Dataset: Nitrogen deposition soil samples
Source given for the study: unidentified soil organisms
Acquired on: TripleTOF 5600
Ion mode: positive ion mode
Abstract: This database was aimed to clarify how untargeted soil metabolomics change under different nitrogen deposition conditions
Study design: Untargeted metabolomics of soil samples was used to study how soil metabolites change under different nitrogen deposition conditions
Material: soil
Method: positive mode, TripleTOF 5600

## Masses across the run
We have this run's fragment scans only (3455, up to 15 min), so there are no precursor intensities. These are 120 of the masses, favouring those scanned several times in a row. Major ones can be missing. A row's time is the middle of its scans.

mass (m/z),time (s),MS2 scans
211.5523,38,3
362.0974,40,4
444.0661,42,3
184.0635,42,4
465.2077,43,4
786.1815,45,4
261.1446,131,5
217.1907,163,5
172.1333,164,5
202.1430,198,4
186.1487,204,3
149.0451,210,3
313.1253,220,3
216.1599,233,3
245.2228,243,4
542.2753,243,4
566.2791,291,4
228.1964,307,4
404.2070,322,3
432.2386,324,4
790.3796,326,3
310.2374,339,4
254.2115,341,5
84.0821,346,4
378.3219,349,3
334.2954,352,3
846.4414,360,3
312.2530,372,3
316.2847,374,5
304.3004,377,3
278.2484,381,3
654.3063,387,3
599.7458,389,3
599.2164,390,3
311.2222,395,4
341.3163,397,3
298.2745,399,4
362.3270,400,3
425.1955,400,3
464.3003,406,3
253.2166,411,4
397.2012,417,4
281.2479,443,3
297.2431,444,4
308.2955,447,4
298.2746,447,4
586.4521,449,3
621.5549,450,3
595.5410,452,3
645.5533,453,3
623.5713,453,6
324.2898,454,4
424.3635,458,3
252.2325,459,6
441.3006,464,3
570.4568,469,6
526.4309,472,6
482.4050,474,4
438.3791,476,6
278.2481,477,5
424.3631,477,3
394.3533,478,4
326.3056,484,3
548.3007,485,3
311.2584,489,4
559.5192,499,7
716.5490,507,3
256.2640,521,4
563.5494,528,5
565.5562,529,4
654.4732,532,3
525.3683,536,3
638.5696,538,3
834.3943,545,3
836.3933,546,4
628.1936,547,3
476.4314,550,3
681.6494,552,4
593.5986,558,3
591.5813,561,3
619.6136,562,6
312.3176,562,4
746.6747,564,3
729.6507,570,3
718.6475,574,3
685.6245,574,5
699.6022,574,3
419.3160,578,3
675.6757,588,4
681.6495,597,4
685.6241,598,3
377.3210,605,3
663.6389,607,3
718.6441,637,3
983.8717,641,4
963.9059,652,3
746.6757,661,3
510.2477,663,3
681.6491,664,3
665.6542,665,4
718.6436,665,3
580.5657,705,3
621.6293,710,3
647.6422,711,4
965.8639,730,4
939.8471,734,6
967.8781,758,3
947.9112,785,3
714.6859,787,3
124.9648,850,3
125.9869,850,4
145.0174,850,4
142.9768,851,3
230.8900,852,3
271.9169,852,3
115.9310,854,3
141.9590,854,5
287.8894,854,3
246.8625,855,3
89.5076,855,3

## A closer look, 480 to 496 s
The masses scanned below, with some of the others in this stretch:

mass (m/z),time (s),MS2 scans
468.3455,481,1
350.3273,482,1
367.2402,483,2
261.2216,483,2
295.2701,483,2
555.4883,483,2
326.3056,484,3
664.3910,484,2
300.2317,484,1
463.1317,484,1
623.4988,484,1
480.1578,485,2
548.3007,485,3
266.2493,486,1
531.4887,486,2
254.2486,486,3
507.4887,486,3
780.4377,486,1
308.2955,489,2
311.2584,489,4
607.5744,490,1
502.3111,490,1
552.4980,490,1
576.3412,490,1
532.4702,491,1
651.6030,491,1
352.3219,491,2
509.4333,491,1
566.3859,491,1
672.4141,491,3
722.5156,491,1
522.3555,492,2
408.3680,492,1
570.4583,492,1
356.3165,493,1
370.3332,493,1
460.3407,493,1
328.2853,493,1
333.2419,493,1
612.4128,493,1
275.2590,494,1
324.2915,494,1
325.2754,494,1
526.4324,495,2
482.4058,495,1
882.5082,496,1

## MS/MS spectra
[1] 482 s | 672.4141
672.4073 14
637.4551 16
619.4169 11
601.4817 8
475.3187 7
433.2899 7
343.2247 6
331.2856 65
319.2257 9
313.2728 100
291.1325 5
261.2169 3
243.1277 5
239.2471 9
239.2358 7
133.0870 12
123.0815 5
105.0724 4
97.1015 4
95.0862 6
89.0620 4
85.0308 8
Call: Tentative composition C31H62NO14+. Estimated probability 0.57.
Peak formulas, by exact mass: 343.2247: C22H31O3+; 331.2856: C19H39O4+; 319.2257: C20H31O3+; 313.2728: C19H37O3+; 239.2358: C16H31O+; 133.0870: C6H13O3+; 123.0815: C8H11O+; 97.1015: C7H13+; 95.0862: C7H11+

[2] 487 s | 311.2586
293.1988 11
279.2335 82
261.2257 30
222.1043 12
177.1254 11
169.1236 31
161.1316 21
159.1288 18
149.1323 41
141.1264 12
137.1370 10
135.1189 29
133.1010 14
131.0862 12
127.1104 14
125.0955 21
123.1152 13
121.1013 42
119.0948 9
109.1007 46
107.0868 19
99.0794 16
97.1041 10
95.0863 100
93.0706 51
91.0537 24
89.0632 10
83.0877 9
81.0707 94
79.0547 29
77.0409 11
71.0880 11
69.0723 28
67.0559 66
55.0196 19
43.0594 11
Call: Composition C19H35O3+; not identified further. Estimated probability 1.00.
Peak formulas, by exact mass: 279.2335: C18H31O2+ (CH4O lost); 169.1236: C10H17O2+ (C9H18O lost); 161.1316: C12H17+; 149.1323: C11H17+ (C8H18O3 lost); 141.1264: C9H17O+ (C10H18O2 lost); 133.1010: C10H13+; 131.0862: C10H11+; 125.0955: C8H13O+ (C11H22O2 lost); 121.1013: C9H13+ (C10H22O3 lost); 109.1007: C8H13+; 107.0868: C8H11+; 99.0794: C6H11O+; 95.0863: C7H11+; 93.0706: C7H9+; 91.0537: C7H7+; 81.0707: C6H9+; 79.0547: C6H7+; 67.0559: C5H7+

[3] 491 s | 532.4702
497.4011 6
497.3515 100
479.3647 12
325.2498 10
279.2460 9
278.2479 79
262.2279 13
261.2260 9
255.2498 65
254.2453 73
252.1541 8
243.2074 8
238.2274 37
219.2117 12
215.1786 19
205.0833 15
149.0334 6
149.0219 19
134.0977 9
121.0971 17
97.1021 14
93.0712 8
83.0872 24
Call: Fragments with one fitting formula: 134.0977 C9H12N+, 97.1021 C7H13+, 93.0712 C7H9+, 83.0872 C6H11+. No confident formula. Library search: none.

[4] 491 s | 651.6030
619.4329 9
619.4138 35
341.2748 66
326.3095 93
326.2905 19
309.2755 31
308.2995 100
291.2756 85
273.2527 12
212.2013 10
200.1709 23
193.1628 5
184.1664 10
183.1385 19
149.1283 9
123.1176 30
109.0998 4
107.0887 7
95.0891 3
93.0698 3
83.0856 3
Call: Tentative composition C40H79N2O4+. A better scan would help confirm this. Some main peaks are unassigned, so the spectrum may be mixed.

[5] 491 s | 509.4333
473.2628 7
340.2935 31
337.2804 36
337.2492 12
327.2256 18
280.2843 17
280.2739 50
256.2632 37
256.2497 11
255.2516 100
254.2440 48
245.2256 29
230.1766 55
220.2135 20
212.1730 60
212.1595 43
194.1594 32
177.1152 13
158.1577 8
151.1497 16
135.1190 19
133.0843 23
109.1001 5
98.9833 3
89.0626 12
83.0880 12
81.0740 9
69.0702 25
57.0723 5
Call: Tentative composition C30H57N2O4+. A better scan would help confirm this.

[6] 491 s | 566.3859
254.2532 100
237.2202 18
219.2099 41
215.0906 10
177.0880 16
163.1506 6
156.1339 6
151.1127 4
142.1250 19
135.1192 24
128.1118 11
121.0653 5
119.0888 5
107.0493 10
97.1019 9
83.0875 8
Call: Tentative composition C28H57NO8P+. A better scan would help confirm this.

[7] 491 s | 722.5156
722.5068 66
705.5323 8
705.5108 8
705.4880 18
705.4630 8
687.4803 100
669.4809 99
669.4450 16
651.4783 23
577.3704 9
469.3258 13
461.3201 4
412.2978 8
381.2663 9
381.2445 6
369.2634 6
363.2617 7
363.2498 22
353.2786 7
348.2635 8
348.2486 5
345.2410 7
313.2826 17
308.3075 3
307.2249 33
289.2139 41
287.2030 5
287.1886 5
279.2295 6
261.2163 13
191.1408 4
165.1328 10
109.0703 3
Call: Mass differences fit NH3 to 705.4880, H2O + NH3 to 687.4803. No confident formula. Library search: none.

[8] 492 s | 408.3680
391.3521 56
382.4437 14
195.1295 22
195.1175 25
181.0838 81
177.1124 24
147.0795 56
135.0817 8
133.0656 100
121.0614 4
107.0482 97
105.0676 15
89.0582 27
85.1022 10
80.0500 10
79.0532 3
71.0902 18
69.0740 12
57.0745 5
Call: Tentative composition C22H50NO5+. The call may need more than this one scan.

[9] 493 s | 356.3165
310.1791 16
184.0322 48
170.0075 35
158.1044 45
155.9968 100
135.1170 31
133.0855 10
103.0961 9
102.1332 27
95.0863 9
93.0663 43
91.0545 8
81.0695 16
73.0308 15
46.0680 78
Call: Fragments with one fitting formula: 135.1170 C10H15+, 95.0863 C7H11+, 91.0545 C7H7+. No confident formula. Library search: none.

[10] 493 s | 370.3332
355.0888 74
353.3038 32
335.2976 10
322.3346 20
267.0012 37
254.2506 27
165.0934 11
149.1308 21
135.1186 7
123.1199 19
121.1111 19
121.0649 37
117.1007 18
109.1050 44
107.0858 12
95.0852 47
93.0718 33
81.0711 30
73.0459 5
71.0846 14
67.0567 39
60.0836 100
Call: Tentative composition C22H44NO3+. Some main peaks are unassigned, so the spectrum may be mixed.

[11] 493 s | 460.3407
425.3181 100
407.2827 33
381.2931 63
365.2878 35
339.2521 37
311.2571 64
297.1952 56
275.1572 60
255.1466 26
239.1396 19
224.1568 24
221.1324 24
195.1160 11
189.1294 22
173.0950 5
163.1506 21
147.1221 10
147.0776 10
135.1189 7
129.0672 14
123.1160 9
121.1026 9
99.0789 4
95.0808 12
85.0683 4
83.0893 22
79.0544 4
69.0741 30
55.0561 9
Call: Tentative composition C28H46NO4+. Another ion of the same compound would help confirm this.

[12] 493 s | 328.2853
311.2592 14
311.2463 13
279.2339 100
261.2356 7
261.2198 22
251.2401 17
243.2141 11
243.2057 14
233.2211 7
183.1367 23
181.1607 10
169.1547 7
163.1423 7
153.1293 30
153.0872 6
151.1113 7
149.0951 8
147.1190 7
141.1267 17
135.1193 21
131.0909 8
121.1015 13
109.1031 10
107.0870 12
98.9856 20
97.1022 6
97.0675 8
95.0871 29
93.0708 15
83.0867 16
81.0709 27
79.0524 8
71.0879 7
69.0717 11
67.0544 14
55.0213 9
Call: Likely formula C19H34O3 ([M+NH4]+, ion C19H38NO3+). Estimated probability 0.74.
Peak formulas, by exact mass: 311.2592: C19H35O3+ (NH3 lost); 279.2339: C18H31O2+; 261.2198: C18H29O+; 183.1367: C11H19O2+ (C8H19NO lost); 181.1607: C12H21O+ (C7H17NO2 lost); 151.1113: C10H15O+; 149.0951: C10H13O+; 141.1267: C9H17O+ (C10H21NO2 lost); 121.1015: C9H13+; 107.0870: C8H11+; 97.1022: C7H13+; 95.0871: C7H11+; 93.0708: C7H9+; 83.0867: C6H11+; 81.0709: C6H9+; 67.0544: C5H7+

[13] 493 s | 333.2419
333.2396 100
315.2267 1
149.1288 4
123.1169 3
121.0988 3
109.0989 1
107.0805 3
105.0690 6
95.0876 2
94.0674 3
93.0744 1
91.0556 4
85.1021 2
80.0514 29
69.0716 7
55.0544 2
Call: Elutes with scan 12, and the two masses fit one molecule, C19H34O3, as [M+NH4]+ there and [M+Na]+ here. So this ion is probably C19H34NaO3+.

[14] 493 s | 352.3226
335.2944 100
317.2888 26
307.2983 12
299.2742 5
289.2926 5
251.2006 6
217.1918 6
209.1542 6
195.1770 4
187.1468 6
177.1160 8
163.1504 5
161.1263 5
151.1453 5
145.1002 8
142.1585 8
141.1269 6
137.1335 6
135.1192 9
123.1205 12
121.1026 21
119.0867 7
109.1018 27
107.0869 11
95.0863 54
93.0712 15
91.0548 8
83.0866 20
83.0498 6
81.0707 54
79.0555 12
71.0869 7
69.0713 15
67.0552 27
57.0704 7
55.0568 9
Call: Likely formula C22H38O2 ([M+NH4]+, ion C22H42NO2+). Estimated probability 0.89. Likely class: Fatty Acyls.
Peak formulas, by exact mass: 335.2944: C22H39O2+ (NH3 lost); 307.2983: C21H39O+ (CH3NO lost); 299.2742: C22H35+ (2 H2O + NH3 lost); 251.2006: C16H27O2+ (C6H15N lost); 209.1542: C13H21O2+ (C9H21N lost); 187.1468: C14H19+; 145.1002: C11H13+; 141.1269: C9H17O+; 137.1335: C10H17+; 121.1026: C9H13+; 119.0867: C9H11+; 109.1018: C8H13+; 107.0869: C8H11+; 95.0863: C7H11+; 93.0712: C7H9+; 91.0548: C7H7+; 83.0866: C6H11+; 83.0498: C5H7O+; 81.0707: C6H9+; 79.0555: C6H7+; 71.0869: C5H11+; 69.0713: C5H9+; 67.0552: C5H7+; 57.0704: C4H9+

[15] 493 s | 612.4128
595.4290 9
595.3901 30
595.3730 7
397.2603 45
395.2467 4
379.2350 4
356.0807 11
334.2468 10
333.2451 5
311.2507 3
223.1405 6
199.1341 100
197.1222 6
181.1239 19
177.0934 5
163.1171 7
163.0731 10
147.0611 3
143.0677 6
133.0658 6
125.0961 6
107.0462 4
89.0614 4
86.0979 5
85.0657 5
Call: Likely formula C33H54O9 ([M+NH4]+, ion C33H58NO9+). Estimated probability 0.91. Likely class: Macrolides and analogues.
Ranked candidates for C33H54O9 [M+NH4]+: CCC1CC2CCC(O2)C(C)C(=O)OC(CC)CC2CCC(O2)C(C)C(=O)OC(CC)CC2CCC(O2)C(C)C(=O)O1 (in silico), p=0.15; something else, p=0.85
Peak formulas, by exact mass: 595.3901: C33H55O9+ (NH3 lost); 397.2603: C22H37O6+; 333.2451: C21H33O3+; 199.1341: C11H19O3+; 181.1239: C11H17O2+; 133.0658: C9H9O+; 125.0961: C8H13O+; 85.0657: C5H9O+

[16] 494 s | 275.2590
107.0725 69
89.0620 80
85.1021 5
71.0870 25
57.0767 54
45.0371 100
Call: Tentative composition C16H35O3+. Some main peaks are unassigned, so the spectrum may be mixed.

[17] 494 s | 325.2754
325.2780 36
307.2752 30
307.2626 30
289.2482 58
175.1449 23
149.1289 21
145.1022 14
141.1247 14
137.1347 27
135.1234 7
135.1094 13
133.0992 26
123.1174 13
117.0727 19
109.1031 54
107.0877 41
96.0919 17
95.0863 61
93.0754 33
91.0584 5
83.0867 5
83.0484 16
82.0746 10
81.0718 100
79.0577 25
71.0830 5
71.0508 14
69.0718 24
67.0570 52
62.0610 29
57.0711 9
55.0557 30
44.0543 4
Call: Tentative composition C20H37O3+. Some main peaks are unassigned, so the spectrum may be mixed.

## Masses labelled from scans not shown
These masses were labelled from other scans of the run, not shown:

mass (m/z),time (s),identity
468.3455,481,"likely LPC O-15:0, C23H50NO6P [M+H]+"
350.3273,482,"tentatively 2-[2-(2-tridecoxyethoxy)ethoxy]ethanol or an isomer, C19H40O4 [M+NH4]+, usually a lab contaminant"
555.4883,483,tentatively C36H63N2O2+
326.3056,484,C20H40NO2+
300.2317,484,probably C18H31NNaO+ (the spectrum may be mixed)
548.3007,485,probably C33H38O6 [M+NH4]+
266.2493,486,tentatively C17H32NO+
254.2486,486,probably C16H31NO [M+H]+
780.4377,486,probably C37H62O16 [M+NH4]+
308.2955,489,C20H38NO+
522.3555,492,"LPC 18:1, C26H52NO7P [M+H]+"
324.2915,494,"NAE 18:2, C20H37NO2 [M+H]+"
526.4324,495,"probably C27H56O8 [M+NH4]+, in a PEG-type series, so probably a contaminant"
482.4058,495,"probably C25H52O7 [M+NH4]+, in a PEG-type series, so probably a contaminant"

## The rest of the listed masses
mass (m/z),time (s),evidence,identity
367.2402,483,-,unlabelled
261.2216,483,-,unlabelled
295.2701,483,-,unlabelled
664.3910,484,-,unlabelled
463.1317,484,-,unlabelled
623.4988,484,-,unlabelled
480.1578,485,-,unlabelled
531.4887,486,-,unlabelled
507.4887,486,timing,probably [2M+H]+ of the molecule that gives 254.2486 (C16H31NO)
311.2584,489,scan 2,C19H35O3+
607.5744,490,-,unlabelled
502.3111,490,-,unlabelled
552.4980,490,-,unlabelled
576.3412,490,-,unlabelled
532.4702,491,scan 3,unlabelled
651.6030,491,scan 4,tentatively C40H79N2O4+ (the spectrum may be mixed)
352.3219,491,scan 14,probably C22H38O2 [M+NH4]+
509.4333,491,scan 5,tentatively C30H57N2O4+
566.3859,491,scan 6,tentatively C28H57NO8P+
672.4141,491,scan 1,tentatively C31H62NO14+
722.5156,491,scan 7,unlabelled
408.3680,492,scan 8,"tentatively C22H50NO5+, in a PEG-type series, so probably a contaminant"
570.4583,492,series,"likely a PEG-type polymer or detergent, one of a series 44.026 Da apart in neutral mass"
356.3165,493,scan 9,unlabelled
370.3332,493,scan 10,tentatively C22H44NO3+ (the spectrum may be mixed)
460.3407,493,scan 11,tentatively C28H46NO4+
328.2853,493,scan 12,probably C19H34O3 [M+NH4]+
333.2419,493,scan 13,probably C19H34NaO3+
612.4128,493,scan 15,probably C33H54O9 [M+NH4]+
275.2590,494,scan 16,tentatively C16H35O3+ (the spectrum may be mixed)
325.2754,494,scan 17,tentatively C20H37O3+ (the spectrum may be mixed)
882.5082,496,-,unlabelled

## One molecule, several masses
- At 486 s, 2 masses probably come from one molecule, C16H31NO: 254.2486 [M+H]+ and 507.4887 [2M+H]+.